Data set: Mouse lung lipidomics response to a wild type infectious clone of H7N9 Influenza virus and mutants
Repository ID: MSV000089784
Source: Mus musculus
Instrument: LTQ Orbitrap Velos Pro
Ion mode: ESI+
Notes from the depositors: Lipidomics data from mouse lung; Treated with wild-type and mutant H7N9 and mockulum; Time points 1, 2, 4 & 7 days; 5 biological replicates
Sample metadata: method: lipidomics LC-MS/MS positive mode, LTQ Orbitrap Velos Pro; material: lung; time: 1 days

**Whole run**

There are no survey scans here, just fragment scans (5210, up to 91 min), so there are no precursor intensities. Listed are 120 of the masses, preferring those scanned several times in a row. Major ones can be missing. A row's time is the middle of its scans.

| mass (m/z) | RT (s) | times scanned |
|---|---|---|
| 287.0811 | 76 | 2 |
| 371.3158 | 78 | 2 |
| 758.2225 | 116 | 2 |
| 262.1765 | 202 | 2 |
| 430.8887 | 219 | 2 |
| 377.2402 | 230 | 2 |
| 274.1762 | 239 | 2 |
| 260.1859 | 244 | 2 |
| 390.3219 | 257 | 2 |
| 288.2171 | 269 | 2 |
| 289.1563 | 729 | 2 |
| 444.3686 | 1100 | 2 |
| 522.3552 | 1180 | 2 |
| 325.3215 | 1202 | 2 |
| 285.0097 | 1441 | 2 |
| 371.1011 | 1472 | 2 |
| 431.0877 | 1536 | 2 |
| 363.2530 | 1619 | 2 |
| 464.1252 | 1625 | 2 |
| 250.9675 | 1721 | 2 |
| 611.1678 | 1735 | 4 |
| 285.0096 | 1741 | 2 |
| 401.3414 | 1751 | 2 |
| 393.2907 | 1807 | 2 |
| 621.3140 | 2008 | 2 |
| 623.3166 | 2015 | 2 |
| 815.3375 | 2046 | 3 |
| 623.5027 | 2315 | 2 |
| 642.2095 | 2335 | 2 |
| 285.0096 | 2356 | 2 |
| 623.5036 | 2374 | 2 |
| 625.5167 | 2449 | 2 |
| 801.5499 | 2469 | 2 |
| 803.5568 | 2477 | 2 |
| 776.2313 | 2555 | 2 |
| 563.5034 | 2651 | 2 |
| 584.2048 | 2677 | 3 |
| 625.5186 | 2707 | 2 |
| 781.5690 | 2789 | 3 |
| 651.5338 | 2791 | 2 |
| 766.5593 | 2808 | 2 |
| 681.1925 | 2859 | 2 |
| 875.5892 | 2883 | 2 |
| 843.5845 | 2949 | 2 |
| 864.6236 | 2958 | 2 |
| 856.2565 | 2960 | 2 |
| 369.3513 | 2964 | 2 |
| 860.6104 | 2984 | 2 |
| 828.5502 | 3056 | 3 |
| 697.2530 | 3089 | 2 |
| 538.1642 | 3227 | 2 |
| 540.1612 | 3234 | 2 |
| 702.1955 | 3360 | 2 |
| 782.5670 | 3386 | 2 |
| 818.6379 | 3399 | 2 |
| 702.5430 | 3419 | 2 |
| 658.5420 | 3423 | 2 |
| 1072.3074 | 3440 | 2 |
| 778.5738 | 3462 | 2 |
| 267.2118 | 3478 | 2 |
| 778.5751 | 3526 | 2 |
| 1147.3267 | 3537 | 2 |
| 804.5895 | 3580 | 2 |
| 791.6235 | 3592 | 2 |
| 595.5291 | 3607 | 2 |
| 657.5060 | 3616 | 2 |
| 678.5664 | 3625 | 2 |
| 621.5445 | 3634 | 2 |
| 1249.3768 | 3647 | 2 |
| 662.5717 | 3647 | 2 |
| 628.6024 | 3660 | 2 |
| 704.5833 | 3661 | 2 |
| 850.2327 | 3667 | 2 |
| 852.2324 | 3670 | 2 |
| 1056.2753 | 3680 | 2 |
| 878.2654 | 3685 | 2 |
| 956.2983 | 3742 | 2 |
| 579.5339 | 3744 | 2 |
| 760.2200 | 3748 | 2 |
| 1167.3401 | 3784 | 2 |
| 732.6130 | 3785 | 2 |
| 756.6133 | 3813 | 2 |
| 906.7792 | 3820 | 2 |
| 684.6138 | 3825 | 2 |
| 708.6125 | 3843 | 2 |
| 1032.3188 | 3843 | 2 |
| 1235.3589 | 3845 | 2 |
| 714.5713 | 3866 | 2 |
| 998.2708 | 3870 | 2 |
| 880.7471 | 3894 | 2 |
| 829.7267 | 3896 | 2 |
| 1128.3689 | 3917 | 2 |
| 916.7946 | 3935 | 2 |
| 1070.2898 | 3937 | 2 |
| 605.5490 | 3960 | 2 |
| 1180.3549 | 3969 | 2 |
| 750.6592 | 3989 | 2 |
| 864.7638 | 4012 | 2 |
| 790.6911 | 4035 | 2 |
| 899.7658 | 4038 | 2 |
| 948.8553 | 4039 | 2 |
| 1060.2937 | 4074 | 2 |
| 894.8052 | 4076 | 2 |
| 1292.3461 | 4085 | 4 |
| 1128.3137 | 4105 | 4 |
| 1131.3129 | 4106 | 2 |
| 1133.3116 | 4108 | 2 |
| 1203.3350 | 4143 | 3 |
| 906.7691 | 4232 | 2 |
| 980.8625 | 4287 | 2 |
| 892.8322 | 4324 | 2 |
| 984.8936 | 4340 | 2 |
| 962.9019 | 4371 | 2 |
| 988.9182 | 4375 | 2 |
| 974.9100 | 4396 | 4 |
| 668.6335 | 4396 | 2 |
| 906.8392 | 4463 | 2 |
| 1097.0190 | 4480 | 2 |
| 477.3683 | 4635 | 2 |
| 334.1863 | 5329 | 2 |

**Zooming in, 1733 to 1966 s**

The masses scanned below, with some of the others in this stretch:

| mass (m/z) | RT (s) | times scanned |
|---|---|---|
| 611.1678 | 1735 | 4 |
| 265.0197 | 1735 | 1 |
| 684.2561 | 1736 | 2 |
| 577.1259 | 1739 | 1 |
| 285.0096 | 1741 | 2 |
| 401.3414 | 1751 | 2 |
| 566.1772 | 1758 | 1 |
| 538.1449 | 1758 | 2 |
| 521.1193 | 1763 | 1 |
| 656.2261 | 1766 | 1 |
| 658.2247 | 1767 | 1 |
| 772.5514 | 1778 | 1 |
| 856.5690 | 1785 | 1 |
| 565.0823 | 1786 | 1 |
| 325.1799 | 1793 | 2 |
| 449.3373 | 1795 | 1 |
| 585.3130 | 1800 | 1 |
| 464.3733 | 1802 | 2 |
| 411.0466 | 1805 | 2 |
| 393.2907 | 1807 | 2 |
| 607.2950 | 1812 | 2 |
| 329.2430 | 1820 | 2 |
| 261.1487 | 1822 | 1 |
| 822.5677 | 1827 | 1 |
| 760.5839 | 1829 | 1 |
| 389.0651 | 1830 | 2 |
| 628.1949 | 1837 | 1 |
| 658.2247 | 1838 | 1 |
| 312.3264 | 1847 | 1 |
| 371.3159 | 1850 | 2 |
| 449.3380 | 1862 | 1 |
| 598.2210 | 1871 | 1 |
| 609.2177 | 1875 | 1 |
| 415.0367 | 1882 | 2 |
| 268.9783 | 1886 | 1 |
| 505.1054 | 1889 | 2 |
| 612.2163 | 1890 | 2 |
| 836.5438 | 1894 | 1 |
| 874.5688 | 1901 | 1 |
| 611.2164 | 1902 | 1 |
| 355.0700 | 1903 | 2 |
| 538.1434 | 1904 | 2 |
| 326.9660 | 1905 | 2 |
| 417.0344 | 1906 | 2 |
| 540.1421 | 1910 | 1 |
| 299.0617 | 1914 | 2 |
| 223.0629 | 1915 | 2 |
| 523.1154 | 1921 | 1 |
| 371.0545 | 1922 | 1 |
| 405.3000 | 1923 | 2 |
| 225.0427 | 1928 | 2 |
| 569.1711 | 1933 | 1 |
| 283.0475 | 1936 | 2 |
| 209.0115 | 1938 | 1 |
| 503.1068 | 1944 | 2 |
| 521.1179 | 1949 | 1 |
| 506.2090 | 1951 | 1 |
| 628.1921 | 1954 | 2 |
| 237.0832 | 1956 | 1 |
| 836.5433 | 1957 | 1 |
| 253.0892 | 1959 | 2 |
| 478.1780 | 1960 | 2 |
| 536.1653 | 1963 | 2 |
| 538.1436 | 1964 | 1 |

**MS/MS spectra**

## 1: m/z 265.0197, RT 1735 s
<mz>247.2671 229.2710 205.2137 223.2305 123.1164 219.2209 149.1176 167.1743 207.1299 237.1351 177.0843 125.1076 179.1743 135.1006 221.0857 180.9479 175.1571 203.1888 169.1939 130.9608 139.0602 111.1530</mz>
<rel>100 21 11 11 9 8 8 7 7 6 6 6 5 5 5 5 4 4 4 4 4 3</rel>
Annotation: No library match. Formula: undetermined.

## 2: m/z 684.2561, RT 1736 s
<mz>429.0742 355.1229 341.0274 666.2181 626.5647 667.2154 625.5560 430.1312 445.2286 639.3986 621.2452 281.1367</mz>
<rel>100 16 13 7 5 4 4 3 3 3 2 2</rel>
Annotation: Likely siloxane background ion. This scan alone may not settle the call.

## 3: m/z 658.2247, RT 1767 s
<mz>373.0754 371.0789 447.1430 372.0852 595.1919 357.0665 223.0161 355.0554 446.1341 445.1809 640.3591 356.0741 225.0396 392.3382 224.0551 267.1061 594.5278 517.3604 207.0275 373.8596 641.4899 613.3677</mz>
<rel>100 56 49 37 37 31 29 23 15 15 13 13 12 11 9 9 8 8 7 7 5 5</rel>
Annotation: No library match. Ranked ion formulas (unconfirmed): C34H37NNaO11+, score 0.08.

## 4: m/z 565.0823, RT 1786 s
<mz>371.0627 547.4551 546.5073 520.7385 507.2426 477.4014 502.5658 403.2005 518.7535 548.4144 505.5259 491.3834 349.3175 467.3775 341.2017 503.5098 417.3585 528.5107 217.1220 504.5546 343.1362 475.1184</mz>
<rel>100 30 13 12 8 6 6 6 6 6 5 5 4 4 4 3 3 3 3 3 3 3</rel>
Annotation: [M+H]+ of C16H26N2O16P2; a weak lead is dTDP-D-glucose, Cc1cn(C2CC(O)C(COP(=O)(O)OP(=O)(O)OC3OC(CO)C(O)C(O)C3O)O2)c(=O)[nH]c1=O or something close to it.

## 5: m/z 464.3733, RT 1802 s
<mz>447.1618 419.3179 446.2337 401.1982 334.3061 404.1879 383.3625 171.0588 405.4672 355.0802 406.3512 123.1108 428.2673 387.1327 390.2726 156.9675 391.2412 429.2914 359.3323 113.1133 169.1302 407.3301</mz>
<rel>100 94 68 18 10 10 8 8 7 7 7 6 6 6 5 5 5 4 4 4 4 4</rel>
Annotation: Tentative composition C28H50NO4+. This scan alone may not settle the call. Some main peaks are unassigned, so the spectrum may be mixed.

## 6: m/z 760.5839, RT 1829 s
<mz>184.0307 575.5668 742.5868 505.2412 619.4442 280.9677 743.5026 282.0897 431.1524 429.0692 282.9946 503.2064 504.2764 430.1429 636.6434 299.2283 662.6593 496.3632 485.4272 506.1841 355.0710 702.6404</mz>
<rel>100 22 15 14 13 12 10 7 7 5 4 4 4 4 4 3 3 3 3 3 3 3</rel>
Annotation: Ion formula C42H83NO8P+; adduct and structure open. Likely class: Glycerophospholipids.
Annotated peaks:
- 282.0897 = C13H17NO4P+

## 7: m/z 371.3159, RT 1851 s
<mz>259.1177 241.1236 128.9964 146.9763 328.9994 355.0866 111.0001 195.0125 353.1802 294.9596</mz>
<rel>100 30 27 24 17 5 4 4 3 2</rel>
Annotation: Ion formula C22H43O4+; adduct and structure open. This scan alone may not settle the call. Some main peaks are unassigned, so the spectrum may be mixed.

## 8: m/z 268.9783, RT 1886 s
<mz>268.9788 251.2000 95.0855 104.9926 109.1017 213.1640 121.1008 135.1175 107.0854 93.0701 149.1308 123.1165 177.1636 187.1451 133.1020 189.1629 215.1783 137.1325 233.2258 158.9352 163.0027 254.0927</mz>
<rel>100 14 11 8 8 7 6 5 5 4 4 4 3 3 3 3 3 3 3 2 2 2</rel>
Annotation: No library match. Formula: undetermined.

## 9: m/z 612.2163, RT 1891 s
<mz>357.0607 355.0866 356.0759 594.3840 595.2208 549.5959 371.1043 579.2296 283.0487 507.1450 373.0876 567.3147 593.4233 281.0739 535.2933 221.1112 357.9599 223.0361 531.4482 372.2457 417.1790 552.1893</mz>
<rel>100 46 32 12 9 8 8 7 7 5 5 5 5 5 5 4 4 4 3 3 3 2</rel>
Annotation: Likely siloxane background ion. This scan alone may not settle the call.

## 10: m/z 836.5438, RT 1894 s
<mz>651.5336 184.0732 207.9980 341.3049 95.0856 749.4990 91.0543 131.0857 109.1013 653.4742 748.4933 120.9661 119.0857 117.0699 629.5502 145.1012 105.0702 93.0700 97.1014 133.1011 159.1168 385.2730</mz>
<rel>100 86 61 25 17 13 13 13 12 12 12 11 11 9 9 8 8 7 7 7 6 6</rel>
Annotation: Ion formula C46H79NO10P+; adduct and structure open. Likely class: Glycerophospholipids.
Annotated peaks:
- 91.0543 = C7H7+
- 93.0700 = C7H9+
- 95.0856 = C7H11+
- 97.1014 = C7H13+
- 105.0702 = C8H9+
- 109.1013 = C8H13+
- 117.0699 = C9H9+
- 119.0857 = C9H11+
- 131.0857 = C10H11+
- 133.1011 = C10H13+
- 145.1012 = C11H13+
- 159.1168 = C12H15+
- 184.0732 = C5H15NO4P+
- 341.3049 = C21H41O3+
- 629.5502 = C41H73O4+
- 653.4742 = C34H70O9P+ loss of C12H9NO
- 748.4933 = C42H71NO8P+ loss of C4H8O2

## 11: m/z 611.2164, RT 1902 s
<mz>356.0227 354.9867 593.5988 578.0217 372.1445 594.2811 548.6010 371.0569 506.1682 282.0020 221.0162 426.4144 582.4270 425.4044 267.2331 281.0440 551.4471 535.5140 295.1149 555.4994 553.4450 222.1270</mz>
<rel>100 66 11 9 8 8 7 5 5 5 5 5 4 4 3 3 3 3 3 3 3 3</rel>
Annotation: Likely siloxane background ion. This scan alone may not settle the call.

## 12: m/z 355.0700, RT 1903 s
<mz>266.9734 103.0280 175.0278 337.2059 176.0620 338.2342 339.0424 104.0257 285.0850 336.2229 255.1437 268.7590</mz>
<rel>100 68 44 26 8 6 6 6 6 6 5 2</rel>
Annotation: Likely siloxane background ion. This scan alone may not settle the call.

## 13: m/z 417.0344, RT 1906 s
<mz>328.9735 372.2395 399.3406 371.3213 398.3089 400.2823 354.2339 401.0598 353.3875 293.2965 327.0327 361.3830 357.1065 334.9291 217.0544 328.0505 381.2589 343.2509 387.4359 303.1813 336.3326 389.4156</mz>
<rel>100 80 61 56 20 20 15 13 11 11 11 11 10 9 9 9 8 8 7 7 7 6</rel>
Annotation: Likely inorganic or metal-containing ion. This scan alone may not settle the call.

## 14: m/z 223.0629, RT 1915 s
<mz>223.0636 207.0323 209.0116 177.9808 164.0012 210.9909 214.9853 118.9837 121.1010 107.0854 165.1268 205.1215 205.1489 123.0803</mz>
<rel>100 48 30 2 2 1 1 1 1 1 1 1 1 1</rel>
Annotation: Likely siloxane background ion.

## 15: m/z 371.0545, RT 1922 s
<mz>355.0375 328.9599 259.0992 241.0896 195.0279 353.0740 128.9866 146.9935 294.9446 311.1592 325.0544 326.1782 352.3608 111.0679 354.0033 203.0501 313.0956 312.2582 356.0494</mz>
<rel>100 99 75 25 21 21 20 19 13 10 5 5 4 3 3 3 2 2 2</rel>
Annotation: Likely metal adduct ion. This scan alone may not settle the call.

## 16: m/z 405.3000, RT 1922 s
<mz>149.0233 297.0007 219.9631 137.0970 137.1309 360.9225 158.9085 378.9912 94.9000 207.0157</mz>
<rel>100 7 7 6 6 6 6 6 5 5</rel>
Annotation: Tentative composition C25H41O4+.
Annotated peaks:
- 137.0970 = C9H13O+
- 149.0233 = C8H5O3+

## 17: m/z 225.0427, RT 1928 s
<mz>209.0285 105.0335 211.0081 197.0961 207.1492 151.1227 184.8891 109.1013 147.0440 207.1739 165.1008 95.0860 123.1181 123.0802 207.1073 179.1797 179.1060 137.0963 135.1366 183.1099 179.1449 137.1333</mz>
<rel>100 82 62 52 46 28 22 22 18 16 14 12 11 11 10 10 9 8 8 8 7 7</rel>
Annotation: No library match. Formula: undetermined.

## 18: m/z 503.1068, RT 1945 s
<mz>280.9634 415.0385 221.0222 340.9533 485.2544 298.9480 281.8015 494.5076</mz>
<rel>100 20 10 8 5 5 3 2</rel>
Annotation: Likely siloxane background ion. This scan alone may not settle the call.

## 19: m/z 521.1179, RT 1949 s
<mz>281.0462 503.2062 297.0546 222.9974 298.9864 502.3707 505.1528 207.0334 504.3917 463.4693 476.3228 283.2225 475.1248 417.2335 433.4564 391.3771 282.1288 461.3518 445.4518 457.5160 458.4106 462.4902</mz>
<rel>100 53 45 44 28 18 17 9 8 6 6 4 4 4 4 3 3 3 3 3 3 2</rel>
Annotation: Likely siloxane background ion. This scan alone may not settle the call.

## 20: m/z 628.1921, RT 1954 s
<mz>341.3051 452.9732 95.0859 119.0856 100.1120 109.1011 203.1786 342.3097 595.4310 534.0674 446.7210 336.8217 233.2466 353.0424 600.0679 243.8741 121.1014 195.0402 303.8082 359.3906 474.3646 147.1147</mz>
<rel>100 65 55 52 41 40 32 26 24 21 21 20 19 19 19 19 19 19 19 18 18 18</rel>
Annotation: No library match. Formula: undetermined. Fragments with one fitting formula: 121.1014 C9H13+, 119.0856 C9H11+, 109.1011 C8H13+, 100.1120 C6H14N+, 95.0859 C7H11+.

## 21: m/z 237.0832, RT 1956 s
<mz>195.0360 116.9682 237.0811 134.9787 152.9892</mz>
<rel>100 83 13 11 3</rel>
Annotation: Likely inorganic or metal-containing ion.

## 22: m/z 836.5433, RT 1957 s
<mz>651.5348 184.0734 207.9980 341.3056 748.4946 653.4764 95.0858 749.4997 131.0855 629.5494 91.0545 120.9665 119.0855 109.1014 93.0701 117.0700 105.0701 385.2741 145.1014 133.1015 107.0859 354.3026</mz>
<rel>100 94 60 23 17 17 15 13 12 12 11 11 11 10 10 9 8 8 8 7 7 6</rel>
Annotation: Level 3: PS 40:6 | C46H78NO10P | [M+H]+. Sum composition; the individual chains are not resolved.
Annotated peaks:
- 91.0545 = C7H7+
- 93.0701 = C7H9+
- 95.0858 = C7H11+
- 105.0701 = C8H9+
- 107.0859 = C8H11+
- 109.1014 = C8H13+
- 117.0700 = C9H9+
- 119.0855 = C9H11+
- 131.0855 = C10H11+
- 133.1015 = C10H13+
- 145.1014 = C11H13+
- 341.3056 = C21H41O3+
- 354.3026 = C21H40NO3+
- 385.2741 = C25H37O3+
- 629.5494 = C41H73O4+
- 748.4946 = C42H71NO8P+ loss of C4H8O2

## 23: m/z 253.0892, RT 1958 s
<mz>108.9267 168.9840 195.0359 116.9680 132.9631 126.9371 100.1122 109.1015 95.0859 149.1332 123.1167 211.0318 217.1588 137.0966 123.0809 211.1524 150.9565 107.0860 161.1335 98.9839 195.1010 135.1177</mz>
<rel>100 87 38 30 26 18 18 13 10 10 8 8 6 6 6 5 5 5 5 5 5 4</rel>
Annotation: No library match. Formula: undetermined. Fragments with one fitting formula: 149.1332 C11H17+, 137.0966 C9H13O+, 123.1167 C9H15+, 123.0809 C8H11O+, 109.1015 C8H13+, 95.0859 C7H11+.

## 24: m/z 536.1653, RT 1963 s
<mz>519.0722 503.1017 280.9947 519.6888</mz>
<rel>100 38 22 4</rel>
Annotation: Likely siloxane background ion. This scan alone may not settle the call.

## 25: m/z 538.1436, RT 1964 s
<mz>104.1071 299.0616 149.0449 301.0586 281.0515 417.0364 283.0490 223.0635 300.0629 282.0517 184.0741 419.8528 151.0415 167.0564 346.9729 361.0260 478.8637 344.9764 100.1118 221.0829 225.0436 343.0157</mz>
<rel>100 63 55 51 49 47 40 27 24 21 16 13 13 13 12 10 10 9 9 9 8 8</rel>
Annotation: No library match. Formula: undetermined. Fragments with one fitting formula: 104.1071 C5H14NO+, 100.1118 C6H14N+.

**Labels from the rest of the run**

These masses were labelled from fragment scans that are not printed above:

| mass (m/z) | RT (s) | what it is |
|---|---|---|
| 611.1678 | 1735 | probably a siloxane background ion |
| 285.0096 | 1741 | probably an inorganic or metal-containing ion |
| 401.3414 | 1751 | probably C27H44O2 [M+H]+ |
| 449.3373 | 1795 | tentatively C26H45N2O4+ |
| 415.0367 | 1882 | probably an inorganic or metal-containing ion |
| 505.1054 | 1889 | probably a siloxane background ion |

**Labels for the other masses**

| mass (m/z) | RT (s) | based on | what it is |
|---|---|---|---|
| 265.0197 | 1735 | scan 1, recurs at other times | unassigned (perhaps background, or a peak's tail) |
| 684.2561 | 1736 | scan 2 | probably a siloxane background ion |
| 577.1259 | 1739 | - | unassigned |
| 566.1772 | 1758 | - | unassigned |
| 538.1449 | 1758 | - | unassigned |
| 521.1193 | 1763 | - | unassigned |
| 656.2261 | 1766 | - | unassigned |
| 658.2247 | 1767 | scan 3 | unassigned |
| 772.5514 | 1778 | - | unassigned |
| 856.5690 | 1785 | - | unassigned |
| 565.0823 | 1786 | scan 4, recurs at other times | tentatively dTDP-D-glucose or an isomer, C16H26N2O16P2 [M+H]+ (perhaps background, or a peak's tail) |
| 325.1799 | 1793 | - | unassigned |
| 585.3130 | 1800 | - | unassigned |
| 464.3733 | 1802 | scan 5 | tentatively C28H50NO4+ (the spectrum may be mixed) |
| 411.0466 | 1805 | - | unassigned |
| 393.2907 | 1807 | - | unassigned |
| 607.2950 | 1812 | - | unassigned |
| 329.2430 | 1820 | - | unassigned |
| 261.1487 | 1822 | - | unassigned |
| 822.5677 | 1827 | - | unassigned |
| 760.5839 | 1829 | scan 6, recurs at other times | C42H83NO8P+ (perhaps background, or a peak's tail) |
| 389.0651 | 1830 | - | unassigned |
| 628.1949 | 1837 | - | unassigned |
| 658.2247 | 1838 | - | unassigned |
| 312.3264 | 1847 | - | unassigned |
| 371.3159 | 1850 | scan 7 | probably C22H43O4+ (the spectrum may be mixed) |
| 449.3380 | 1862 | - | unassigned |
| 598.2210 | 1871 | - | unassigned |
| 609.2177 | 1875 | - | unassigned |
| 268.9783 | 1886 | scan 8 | unassigned |
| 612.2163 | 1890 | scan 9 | probably a siloxane background ion |
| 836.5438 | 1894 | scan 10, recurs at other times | C46H79NO10P+ (perhaps background, or a peak's tail) |
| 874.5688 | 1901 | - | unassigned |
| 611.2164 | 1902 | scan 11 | probably a siloxane background ion |
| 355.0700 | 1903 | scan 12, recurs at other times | probably a siloxane background ion (perhaps background, or a peak's tail) |
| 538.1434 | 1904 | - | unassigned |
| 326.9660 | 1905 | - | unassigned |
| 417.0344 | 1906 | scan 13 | probably an inorganic or metal-containing ion |
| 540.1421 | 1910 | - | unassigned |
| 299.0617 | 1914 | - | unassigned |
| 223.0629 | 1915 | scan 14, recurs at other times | probably a siloxane background ion (perhaps background, or a peak's tail) |
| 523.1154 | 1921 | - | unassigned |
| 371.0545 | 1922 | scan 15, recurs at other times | probably a metal adduct ion (perhaps background, or a peak's tail) |
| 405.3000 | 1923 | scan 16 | tentatively C25H41O4+ |
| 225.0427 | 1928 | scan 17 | unassigned |
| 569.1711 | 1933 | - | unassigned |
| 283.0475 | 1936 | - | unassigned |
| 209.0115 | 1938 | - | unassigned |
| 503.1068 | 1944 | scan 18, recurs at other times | probably a siloxane background ion (perhaps background, or a peak's tail) |
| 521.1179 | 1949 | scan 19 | probably a siloxane background ion |
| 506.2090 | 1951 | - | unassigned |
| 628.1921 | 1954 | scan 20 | unassigned |
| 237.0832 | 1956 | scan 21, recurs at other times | probably an inorganic or metal-containing ion (perhaps background, or a peak's tail) |
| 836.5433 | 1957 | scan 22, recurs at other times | PS 40:6, C46H78NO10P [M+H]+ (perhaps background, or a peak's tail) |
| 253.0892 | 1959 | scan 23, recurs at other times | unassigned (perhaps background, or a peak's tail) |
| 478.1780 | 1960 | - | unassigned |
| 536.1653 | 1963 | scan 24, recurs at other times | probably a siloxane background ion (perhaps background, or a peak's tail) |
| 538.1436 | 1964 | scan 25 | unassigned |